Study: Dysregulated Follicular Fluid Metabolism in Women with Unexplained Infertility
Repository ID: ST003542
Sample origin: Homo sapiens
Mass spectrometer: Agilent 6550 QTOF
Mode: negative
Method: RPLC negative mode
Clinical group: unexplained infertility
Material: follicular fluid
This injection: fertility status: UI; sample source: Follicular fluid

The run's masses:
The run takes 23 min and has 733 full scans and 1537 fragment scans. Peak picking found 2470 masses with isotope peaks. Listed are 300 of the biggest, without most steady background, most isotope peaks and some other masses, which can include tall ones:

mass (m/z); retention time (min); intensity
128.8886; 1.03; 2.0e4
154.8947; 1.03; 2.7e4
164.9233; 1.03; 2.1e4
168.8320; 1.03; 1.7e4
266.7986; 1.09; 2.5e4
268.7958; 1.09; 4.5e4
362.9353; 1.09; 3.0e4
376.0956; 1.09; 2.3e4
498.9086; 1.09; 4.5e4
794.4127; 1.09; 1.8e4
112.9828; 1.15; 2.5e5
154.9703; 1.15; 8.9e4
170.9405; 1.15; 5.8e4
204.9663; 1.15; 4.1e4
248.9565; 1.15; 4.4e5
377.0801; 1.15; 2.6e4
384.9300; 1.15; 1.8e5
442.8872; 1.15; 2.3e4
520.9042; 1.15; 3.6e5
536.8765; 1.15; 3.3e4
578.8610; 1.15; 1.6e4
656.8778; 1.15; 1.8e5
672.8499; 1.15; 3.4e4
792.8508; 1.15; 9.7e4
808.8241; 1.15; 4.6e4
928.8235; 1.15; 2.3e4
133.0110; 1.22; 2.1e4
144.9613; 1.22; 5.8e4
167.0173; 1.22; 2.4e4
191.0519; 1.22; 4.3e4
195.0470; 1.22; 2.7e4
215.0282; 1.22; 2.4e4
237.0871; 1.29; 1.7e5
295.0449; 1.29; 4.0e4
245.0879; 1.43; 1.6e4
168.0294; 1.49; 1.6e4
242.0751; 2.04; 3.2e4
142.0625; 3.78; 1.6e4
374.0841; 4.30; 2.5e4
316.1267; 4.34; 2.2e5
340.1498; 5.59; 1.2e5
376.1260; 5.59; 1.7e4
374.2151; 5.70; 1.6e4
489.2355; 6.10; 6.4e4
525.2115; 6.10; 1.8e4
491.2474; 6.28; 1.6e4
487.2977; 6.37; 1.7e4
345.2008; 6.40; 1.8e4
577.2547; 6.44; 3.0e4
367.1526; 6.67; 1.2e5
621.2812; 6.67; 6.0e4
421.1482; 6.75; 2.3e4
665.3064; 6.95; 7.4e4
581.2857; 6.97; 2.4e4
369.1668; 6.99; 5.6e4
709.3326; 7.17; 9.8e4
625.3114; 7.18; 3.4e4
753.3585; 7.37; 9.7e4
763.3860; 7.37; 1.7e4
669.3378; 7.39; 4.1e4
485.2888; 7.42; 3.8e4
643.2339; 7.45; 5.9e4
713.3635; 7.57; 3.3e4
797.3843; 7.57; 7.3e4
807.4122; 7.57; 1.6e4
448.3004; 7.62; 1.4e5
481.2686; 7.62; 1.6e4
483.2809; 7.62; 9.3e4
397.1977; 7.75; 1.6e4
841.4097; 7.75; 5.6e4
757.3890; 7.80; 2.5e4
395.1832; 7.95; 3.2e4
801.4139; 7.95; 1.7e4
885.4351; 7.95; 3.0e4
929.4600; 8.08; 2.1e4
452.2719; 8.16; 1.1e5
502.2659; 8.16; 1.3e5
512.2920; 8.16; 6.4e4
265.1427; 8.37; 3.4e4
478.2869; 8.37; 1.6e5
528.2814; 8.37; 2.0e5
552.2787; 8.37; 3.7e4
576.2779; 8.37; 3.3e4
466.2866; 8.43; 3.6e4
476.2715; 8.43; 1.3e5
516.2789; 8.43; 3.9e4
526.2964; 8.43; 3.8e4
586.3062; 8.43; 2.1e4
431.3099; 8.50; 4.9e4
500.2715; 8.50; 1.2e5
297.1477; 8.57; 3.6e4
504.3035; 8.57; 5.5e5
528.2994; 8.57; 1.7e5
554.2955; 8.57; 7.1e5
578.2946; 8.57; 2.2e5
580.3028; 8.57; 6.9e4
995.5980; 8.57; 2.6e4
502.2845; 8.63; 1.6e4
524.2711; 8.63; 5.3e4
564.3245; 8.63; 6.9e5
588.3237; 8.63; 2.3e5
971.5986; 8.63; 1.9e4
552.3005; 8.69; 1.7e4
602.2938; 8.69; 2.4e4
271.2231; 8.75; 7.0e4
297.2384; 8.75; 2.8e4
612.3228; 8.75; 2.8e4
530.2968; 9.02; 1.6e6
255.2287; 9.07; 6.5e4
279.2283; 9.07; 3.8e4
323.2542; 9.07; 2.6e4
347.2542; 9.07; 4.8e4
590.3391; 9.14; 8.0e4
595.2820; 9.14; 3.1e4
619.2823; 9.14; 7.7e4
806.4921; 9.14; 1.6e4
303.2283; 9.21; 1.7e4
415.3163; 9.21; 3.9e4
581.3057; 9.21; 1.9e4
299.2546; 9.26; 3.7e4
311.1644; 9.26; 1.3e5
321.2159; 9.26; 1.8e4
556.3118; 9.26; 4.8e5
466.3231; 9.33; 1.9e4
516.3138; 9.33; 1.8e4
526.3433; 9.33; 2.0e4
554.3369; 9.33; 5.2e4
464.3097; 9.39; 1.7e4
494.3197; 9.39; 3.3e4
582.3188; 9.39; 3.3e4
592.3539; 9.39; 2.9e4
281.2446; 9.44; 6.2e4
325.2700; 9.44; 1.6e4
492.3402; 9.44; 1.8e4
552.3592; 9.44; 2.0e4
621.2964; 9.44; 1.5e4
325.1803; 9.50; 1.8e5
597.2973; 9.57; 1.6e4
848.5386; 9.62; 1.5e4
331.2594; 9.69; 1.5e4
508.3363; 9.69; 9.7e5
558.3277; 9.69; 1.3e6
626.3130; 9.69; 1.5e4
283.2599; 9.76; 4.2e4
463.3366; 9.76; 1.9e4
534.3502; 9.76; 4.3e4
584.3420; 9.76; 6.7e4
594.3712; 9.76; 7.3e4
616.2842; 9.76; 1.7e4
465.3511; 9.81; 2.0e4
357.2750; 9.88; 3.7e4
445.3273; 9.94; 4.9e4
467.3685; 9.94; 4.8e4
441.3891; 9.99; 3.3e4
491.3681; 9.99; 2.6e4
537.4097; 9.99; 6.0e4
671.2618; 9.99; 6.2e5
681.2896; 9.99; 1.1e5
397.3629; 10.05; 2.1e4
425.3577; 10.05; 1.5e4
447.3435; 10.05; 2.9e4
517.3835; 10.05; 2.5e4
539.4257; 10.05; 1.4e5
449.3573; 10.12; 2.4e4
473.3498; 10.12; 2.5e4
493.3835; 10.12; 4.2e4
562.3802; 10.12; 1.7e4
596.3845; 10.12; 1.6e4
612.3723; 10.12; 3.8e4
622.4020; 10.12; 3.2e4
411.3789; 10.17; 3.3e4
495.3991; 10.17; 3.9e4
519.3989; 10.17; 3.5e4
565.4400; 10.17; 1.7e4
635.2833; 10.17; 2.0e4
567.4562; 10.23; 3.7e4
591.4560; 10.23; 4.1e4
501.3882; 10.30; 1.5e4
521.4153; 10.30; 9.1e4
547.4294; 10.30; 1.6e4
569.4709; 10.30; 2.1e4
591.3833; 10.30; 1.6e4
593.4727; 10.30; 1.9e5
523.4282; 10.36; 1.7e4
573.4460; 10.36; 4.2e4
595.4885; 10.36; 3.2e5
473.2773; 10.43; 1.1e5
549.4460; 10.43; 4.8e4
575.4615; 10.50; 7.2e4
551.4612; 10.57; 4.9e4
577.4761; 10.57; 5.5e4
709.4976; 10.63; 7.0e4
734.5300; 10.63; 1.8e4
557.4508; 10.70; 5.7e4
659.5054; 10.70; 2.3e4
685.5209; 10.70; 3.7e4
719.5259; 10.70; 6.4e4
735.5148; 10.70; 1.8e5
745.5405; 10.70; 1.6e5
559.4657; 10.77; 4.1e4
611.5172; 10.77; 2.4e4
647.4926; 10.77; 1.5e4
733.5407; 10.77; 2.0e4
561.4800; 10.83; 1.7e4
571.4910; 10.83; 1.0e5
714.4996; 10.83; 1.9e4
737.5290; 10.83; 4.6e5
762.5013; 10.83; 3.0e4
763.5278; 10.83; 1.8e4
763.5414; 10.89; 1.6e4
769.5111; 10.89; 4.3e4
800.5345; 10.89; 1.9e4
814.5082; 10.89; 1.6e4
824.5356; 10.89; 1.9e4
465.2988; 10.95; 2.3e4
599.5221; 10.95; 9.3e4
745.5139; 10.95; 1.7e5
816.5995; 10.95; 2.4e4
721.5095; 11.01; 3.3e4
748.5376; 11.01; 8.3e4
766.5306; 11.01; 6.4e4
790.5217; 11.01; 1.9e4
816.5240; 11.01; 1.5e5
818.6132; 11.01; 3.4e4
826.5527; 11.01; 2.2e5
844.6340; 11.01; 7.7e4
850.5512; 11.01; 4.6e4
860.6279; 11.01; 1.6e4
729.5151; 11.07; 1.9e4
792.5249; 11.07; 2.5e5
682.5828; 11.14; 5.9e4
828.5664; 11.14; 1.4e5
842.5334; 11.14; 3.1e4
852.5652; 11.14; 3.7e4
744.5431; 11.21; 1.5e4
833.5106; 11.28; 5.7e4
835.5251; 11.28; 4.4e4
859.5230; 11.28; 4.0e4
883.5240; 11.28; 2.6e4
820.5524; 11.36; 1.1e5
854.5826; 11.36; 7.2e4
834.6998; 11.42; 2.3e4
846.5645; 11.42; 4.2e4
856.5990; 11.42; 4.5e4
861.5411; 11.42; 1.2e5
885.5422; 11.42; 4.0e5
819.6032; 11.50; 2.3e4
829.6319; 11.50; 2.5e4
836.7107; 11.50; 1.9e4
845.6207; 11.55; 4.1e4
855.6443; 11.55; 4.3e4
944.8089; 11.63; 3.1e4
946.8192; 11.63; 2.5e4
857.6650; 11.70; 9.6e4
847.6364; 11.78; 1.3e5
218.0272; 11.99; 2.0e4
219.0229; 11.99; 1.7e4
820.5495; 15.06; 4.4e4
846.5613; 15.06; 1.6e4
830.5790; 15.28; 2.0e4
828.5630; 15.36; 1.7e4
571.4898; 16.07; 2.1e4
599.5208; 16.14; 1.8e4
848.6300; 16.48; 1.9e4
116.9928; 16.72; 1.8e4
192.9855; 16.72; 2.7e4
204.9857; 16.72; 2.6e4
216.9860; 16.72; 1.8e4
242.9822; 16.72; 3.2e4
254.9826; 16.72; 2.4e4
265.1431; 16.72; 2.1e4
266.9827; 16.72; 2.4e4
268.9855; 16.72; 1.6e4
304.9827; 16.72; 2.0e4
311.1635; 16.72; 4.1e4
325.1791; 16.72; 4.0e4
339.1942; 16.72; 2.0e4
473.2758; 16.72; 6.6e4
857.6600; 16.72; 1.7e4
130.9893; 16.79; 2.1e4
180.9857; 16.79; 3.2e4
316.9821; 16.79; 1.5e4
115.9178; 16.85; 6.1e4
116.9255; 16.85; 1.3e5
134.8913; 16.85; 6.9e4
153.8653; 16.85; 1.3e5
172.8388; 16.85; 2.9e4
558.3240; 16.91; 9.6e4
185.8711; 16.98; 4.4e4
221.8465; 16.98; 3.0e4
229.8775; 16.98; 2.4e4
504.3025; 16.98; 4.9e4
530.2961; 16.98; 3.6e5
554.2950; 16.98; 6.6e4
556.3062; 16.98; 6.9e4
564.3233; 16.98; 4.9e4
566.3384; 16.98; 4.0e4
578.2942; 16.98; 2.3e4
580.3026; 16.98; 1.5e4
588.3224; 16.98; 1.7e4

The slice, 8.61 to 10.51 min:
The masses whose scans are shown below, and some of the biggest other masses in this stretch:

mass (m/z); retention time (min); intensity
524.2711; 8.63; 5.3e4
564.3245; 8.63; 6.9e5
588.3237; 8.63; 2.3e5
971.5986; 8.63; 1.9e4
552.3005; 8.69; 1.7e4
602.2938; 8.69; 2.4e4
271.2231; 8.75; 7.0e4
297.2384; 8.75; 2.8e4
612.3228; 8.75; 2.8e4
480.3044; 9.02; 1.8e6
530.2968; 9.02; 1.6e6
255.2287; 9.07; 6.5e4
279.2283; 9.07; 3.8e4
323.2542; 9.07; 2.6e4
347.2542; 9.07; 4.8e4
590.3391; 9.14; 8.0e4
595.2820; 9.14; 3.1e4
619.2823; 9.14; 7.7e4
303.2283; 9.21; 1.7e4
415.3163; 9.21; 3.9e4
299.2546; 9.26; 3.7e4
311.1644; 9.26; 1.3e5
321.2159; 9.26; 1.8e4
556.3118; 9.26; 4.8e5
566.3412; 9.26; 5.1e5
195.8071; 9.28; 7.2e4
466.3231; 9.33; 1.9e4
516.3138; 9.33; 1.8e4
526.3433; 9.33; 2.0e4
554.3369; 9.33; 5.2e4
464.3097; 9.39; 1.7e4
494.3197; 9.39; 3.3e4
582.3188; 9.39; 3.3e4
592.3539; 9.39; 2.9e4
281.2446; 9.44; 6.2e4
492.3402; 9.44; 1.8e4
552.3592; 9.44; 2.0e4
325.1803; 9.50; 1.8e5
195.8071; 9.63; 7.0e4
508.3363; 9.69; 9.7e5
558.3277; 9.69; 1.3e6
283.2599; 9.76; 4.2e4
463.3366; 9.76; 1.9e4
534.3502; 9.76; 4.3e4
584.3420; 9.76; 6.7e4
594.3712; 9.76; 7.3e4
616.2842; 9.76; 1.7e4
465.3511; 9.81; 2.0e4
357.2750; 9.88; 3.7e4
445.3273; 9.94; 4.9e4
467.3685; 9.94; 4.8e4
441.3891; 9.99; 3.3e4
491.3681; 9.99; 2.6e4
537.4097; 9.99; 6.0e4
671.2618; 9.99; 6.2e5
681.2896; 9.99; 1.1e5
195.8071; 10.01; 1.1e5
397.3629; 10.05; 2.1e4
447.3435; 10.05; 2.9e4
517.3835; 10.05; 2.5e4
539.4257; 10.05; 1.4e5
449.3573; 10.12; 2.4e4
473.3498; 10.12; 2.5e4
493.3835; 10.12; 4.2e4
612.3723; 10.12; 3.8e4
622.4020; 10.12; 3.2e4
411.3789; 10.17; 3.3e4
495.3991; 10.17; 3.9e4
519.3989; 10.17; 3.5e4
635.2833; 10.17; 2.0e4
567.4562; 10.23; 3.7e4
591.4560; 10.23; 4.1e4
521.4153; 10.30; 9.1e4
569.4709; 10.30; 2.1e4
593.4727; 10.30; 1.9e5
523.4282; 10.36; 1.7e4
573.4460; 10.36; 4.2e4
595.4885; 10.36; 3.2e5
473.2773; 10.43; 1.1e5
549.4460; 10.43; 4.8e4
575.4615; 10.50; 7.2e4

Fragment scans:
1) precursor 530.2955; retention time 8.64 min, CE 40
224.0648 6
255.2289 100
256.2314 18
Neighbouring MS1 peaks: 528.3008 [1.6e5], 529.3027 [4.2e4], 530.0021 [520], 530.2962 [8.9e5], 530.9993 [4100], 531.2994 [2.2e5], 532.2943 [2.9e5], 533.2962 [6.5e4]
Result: Composition C24H50ClNO7P-; not identified further. A better scan would help confirm this. Much of the strong signal is not assigned to this ion.

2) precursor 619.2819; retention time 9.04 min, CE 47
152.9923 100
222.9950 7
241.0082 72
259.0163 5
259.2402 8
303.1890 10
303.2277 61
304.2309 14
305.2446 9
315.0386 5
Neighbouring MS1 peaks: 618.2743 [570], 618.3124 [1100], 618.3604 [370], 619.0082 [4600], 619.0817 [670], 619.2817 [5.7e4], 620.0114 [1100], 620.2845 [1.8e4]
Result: LPI 20:4, C29H49O12P, [M-H]-; lysophosphatidylinositol by its class-specific fragments.
Peak assignments: 315.0386 C16H12O5P-; 305.2446 C20H33O2-; 259.2402 C19H31-

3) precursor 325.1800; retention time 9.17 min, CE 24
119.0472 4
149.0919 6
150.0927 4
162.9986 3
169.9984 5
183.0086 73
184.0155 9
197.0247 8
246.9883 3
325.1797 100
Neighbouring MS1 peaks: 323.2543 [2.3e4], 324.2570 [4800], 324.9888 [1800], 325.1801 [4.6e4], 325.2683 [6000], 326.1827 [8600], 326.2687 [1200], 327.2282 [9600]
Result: Composition C18H29O3S-; not identified further. A better scan would help confirm this.

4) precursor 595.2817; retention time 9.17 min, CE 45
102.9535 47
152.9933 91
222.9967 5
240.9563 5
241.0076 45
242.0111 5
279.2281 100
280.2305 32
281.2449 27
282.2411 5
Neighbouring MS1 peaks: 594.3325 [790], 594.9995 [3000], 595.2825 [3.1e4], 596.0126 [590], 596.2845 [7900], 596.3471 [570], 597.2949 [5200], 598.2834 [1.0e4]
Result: Composition C27H48O12P-; not identified further. A better scan would help confirm this. Much of the strong signal is not assigned to this ion.

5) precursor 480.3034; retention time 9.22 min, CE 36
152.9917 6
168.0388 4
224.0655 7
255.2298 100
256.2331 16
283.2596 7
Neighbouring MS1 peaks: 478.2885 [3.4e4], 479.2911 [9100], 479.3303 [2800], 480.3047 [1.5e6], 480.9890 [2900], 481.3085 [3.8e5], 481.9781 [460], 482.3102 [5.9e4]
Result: C23H47NO7P-; most likely C23H48NO7P as [M-H]-. No structure assigned. (p = 0.83). Likely class: Glycerophospholipids.
Ranked candidates for C23H48NO7P [M-H]-: CCCCCCCCCCCCCCCC(=O)OCC(O)COP(=O)(O)OCCN(C)C, p=26%; CCCCCCCCCCCCCCCC(=O)OC(COCC)COP(=O)(O)OCCN, p=5%; none of these, p=69%
Peak assignments: 255.2298 C16H31O2-

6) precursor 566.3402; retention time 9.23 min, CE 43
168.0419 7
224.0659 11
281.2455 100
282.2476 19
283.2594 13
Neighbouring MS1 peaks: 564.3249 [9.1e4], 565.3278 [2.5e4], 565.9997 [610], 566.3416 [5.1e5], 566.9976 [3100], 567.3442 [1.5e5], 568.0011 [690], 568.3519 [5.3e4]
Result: Lipid LPC 18:1 (C26H52NO7P, [M+HCOO]-); chains and positions are not fixed. (p = 0.91).
Peak assignments: 281.2455 C18H33O2-; 224.0659 C11H12O5-•

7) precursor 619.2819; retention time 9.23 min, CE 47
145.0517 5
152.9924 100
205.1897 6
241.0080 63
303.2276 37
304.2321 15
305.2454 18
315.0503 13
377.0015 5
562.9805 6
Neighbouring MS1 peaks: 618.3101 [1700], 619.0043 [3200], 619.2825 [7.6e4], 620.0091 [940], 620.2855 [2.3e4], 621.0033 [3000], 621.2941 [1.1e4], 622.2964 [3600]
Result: Composition C29H48O12P-; not identified further. A better scan would help confirm this.

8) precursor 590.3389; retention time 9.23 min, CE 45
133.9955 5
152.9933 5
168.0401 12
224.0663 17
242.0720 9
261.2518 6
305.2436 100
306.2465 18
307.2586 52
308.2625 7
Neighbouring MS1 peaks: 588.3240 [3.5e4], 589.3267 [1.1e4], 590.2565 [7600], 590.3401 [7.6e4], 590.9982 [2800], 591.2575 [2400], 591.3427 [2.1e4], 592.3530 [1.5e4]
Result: Ion formula probably C29H53NO9P-. Much of the strong signal is not assigned to this ion.

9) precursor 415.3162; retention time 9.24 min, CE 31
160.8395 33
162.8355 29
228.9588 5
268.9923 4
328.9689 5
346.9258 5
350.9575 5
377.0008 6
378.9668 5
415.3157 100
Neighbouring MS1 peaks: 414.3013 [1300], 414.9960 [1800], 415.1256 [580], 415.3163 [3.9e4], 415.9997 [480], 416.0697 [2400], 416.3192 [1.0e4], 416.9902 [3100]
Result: No confident match or formula.

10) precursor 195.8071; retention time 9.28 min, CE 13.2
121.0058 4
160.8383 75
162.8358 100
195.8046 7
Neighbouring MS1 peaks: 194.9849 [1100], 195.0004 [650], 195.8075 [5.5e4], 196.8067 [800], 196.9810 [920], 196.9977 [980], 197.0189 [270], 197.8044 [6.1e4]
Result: Reads as inorganic or metal-containing ion. (p = 0.80)

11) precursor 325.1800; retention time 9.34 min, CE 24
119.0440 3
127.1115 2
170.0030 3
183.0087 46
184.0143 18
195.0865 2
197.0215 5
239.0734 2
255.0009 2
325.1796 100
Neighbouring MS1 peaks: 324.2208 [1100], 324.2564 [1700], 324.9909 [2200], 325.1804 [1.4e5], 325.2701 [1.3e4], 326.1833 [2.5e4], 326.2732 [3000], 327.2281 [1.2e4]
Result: Likely iron adduct ion: FeC12H33N2O4-. (p = 0.54)

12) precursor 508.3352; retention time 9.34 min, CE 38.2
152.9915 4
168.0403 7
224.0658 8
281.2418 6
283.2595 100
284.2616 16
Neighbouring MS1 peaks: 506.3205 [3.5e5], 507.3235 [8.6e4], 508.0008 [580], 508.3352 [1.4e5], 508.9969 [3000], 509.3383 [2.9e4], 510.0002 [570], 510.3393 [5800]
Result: Ion formula probably C25H51NO7P-. Another ion of the same compound would help confirm this.

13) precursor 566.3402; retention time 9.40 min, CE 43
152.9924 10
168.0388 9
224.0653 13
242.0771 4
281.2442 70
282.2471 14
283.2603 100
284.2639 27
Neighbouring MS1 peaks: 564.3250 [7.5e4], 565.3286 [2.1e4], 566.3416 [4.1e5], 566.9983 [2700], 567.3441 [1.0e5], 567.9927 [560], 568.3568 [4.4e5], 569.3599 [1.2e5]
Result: Ion formula probably C27H53NO9P-. A better scan would help confirm this.

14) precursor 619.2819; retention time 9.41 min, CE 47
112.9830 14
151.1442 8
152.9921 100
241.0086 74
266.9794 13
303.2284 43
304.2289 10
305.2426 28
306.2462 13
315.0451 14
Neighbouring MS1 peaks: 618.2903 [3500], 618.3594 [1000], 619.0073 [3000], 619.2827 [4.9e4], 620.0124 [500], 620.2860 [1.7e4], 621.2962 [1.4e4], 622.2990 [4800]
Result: Level 3: LPI 20:4 | C29H49O12P | [M-H]-.
Peak assignments: 315.0451 C9H16O10P-; 241.0086 C6H10O8P-

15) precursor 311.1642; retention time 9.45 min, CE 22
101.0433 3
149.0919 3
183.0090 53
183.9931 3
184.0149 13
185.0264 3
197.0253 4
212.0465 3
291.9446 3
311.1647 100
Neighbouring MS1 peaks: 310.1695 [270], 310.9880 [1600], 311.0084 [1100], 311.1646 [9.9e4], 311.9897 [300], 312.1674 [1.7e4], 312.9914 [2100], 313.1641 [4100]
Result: Ion formula probably C20H23O3-. A better scan would help confirm this.

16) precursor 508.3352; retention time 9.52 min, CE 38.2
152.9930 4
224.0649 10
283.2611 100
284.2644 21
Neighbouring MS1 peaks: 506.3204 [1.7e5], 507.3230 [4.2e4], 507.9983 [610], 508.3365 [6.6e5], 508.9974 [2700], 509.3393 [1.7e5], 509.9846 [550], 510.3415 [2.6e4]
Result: Ion formula probably C25H51NO7P-. Another ion of the same compound would help confirm this. (p = 0.85).
Peak assignments: 283.2611 C18H35O2-

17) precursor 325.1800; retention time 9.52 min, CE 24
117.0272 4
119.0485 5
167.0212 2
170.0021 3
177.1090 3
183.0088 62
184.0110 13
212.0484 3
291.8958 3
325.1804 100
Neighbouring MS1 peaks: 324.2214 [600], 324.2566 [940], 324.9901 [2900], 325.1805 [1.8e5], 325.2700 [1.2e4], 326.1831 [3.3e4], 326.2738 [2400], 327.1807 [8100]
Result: Composition C18H29O3S-; not identified further. A better scan would help confirm this.

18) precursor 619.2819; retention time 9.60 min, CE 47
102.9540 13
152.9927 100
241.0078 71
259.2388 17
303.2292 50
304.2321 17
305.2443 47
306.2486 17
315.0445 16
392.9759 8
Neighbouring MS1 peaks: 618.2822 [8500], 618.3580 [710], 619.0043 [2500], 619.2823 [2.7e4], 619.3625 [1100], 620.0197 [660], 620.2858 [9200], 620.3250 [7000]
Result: Lipid: LPI 20:4 (C29H49O12P, [M-H]-). Double-bond position and branching are not determined.
Peak assignments: 315.0445 C9H16O10P-; 305.2443 C20H33O2-; 303.2292 C20H31O2-

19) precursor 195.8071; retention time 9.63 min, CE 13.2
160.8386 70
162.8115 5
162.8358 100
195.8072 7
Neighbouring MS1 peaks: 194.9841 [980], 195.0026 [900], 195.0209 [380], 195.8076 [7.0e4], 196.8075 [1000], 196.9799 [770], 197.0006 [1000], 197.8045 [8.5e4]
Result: Reads as inorganic or metal-containing ion. (p = 0.80)

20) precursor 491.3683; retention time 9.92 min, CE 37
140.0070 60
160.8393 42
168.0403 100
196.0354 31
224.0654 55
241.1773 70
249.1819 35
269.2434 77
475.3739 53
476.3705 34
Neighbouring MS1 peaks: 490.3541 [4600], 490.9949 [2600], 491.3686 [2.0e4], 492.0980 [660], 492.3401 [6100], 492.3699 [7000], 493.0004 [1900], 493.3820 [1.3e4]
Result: Ion formula probably C30H51O5-. A better scan would help confirm this. Much of the strong signal is not assigned to this ion.

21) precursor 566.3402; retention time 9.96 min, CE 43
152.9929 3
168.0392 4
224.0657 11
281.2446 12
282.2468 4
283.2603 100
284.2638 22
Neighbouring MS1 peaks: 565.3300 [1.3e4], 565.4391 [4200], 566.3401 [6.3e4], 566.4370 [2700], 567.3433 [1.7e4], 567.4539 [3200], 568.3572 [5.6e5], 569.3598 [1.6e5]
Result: Formula candidates: C29H48N3O8- 0.20.

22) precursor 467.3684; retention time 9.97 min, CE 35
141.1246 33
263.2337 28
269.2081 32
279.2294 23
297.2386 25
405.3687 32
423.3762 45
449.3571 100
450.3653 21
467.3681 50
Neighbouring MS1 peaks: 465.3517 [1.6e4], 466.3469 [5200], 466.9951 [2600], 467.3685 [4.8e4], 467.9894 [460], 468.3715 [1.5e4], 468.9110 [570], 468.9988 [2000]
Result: Ion formula probably C28H51O5-. A better scan would help confirm this. Much of the strong signal is not assigned to this ion.

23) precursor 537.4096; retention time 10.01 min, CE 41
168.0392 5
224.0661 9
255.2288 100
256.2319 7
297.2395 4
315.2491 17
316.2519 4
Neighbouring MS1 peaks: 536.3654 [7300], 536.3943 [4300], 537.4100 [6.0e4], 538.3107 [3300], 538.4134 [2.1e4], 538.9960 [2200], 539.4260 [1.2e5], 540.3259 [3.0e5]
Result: Ion formula probably C32H57O6-. A better scan would help confirm this. Much of the strong signal is not assigned to this ion.

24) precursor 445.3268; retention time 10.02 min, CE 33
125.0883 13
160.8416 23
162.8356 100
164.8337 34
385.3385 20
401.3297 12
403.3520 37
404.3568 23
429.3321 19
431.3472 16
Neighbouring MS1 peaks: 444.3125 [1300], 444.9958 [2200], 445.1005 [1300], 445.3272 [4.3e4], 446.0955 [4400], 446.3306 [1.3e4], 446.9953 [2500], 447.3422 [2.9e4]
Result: Ion formula probably C28H45O4-. A better scan would help confirm this. Much of the strong signal is not assigned to this ion.

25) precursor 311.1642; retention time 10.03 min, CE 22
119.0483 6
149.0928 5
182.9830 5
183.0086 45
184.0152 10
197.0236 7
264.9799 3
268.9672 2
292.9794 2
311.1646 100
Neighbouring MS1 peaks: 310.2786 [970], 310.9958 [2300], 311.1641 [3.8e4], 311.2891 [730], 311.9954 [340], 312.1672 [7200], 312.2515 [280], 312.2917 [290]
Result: Ion formula probably C20H23O3-. A better scan would help confirm this.

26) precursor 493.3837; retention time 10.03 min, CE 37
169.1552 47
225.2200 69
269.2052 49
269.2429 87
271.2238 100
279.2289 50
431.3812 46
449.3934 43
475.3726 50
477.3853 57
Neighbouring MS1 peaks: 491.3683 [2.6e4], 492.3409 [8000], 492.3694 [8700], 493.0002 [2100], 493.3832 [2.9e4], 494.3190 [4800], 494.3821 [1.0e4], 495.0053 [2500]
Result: Ion formula probably C30H53O5-. A better scan would help confirm this. Much of the strong signal is not assigned to this ion.

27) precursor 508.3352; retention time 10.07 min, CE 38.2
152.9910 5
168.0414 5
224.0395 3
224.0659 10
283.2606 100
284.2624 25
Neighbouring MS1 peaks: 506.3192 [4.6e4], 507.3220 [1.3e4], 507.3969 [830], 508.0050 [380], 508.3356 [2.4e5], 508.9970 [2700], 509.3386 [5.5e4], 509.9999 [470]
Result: Tentatively CCCCCCCCCCCCCCCCCC(=O)OCC(O)COP(=O)(O)OCCN(C)C or a related isomer (C25H52NO7P, [M-H]-). (p = 0.52). Likely class: Glycerophospholipids.
Ranked candidates for C25H52NO7P [M-H]-: CCCCCCCCCCCCCCCCCC(=O)OCC(O)COP(=O)(O)OCCN(C)C, p=29%; none of these, p=71%
Peak assignments: 283.2606 C18H35O2-

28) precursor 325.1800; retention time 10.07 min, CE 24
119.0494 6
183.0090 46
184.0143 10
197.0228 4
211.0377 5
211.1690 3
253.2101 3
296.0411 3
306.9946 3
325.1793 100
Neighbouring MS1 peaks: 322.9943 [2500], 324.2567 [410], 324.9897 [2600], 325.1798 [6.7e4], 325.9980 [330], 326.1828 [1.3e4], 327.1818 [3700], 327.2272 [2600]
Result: Composition C18H29O3S-; not identified further. A better scan would help confirm this.

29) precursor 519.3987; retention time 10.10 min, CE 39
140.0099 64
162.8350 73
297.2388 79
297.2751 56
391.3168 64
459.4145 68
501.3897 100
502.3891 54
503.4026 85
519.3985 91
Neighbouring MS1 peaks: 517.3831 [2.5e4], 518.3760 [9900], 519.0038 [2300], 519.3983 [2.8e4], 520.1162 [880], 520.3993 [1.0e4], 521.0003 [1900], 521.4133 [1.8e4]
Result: Precursor loses H2O to 501.3897.

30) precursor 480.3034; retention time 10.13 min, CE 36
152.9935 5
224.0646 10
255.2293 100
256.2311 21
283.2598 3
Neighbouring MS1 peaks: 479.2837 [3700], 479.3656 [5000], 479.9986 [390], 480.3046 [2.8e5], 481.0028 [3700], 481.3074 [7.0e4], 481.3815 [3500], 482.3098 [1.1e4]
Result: Ion formula probably C23H47NO7P-. Much of the strong signal is not assigned to this ion.

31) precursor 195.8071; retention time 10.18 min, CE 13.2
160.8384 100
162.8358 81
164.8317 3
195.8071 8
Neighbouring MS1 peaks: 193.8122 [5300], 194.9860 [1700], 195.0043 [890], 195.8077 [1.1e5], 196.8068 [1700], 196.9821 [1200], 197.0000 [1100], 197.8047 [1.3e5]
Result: Reads as inorganic or metal-containing ion. (p = 0.80)

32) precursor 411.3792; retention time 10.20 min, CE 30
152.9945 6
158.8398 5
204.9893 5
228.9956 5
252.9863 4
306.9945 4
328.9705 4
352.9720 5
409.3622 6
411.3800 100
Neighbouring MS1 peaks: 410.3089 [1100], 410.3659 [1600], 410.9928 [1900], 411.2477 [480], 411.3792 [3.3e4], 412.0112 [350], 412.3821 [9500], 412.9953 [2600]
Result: Ion formula probably C26H51O3-. A better scan would help confirm this.

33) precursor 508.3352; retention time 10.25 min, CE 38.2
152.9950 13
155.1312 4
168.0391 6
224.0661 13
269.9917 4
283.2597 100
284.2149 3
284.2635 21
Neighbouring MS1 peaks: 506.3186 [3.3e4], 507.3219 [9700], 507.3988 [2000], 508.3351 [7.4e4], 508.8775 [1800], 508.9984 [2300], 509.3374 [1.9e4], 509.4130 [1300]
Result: Ion formula probably C25H51NO7P-. A better scan would help confirm this.

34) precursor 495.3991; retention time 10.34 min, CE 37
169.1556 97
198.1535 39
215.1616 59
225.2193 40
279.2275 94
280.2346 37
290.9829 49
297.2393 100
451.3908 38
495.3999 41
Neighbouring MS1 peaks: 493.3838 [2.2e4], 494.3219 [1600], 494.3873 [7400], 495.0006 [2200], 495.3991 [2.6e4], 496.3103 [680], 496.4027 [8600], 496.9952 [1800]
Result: Composition C30H55O5-; not identified further. A better scan would help confirm this. Much of the strong signal is not assigned to this ion.

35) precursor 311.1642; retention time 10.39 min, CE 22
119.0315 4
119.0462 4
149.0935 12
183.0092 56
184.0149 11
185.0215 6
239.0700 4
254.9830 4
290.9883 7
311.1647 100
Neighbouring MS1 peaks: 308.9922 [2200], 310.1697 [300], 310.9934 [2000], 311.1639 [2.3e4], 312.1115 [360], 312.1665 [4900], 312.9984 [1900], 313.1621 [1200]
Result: Ion formula probably C20H23O3-. A better scan would help confirm this.

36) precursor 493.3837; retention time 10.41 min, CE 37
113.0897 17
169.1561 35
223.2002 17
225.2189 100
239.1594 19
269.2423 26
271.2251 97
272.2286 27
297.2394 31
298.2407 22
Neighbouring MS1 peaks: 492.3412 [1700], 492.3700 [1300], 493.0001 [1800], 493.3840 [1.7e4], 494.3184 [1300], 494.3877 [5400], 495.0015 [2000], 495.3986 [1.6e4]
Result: Unassigned.

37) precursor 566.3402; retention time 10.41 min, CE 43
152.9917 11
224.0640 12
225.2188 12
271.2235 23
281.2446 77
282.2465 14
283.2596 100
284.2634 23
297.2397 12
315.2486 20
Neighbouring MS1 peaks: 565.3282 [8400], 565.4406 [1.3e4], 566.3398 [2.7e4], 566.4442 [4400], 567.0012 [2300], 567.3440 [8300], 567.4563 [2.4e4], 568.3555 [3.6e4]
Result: Ion formula probably C27H53NO9P-. This spectrum alone may not be enough to confirm it.

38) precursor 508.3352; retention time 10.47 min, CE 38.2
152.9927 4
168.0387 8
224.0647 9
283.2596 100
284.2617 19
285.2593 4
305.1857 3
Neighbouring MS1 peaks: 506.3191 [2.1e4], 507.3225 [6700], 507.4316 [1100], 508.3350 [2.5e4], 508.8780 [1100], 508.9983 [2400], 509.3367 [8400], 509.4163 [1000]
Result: Ion formula probably C25H51NO7P-. A better scan would help confirm this.

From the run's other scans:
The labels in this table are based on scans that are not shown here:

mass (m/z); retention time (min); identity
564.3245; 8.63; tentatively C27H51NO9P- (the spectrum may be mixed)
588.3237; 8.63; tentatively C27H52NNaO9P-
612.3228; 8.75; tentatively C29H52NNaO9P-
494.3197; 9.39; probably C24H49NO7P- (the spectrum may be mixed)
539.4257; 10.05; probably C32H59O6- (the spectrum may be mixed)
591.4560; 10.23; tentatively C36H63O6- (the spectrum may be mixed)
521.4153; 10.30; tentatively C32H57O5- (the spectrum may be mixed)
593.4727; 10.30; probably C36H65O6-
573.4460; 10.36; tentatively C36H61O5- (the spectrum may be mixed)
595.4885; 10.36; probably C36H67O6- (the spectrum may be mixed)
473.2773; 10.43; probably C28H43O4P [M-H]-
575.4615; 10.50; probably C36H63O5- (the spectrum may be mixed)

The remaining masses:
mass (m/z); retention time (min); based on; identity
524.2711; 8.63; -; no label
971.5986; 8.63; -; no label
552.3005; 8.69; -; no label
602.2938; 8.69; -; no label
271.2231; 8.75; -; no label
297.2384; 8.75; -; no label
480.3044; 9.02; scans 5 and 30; probably C23H48NO7P [M-H]-
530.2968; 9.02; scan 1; probably C24H50ClNO7P- (the spectrum may be mixed)
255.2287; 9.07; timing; probably an in-source fragment of the molecule that gives 480.3044 (C23H48NO7P)
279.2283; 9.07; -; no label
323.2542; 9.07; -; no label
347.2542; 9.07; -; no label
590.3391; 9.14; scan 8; tentatively C29H53NO9P- (the spectrum may be mixed)
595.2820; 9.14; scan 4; probably C27H48O12P- (the spectrum may be mixed)
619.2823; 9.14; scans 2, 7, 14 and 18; LPI 20:4, C29H49O12P [M-H]-
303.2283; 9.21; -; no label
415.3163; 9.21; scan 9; no label
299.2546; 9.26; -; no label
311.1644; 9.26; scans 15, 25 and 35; tentatively C20H23O3-
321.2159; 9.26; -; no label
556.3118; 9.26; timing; probably [M+Cl]- of the molecule that gives 566.3412 (LPC 18:1)
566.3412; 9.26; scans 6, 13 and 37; LPC 18:1, C26H52NO7P [M+HCOO]-
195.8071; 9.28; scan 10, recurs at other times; probably an inorganic or metal-containing ion (perhaps background, or a peak's tail)
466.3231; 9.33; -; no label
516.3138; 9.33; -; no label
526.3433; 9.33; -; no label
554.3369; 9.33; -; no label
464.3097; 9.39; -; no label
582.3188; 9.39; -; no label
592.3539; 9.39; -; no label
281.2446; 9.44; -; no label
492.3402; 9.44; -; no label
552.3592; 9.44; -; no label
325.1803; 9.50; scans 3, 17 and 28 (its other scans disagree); probably C18H29O3S-
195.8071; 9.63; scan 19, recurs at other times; probably an inorganic or metal-containing ion (perhaps background, or a peak's tail)
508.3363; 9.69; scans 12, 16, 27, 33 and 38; tentatively CCCCCCCCCCCCCCCCCC(=O)OCC(O)COP(=O)(O)OCCN(C)C or an isomer, C25H52NO7P [M-H]-
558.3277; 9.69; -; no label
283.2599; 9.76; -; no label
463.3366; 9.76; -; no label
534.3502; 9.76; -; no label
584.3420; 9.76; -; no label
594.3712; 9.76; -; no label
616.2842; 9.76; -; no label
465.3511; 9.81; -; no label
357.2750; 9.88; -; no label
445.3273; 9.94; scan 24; tentatively C28H45O4- (the spectrum may be mixed)
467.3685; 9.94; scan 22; tentatively C28H51O5- (the spectrum may be mixed)
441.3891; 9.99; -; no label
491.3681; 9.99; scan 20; tentatively C30H51O5- (the spectrum may be mixed)
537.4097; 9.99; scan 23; tentatively C32H57O6- (the spectrum may be mixed)
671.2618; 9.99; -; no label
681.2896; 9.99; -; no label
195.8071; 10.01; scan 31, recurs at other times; probably an inorganic or metal-containing ion (perhaps background, or a peak's tail)
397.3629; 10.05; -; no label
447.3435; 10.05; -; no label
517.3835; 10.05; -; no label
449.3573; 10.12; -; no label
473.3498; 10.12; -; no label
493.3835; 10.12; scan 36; no label
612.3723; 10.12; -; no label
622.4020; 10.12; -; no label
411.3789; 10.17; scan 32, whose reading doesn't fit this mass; no label
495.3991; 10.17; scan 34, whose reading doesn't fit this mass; no label
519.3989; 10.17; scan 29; no label
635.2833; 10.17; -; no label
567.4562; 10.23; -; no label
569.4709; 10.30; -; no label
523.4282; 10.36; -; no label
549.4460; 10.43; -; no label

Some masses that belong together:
- At 9.02 min, 2 masses probably come from one molecule, C23H48NO7P: 480.3044 [M-H]- and 255.2287 fragment.
- At 9.26 min, 2 masses probably come from one molecule, LPC 18:1 (C26H52NO7P): 566.3412 [M+HCOO]- and 556.3118 [M+Cl]-.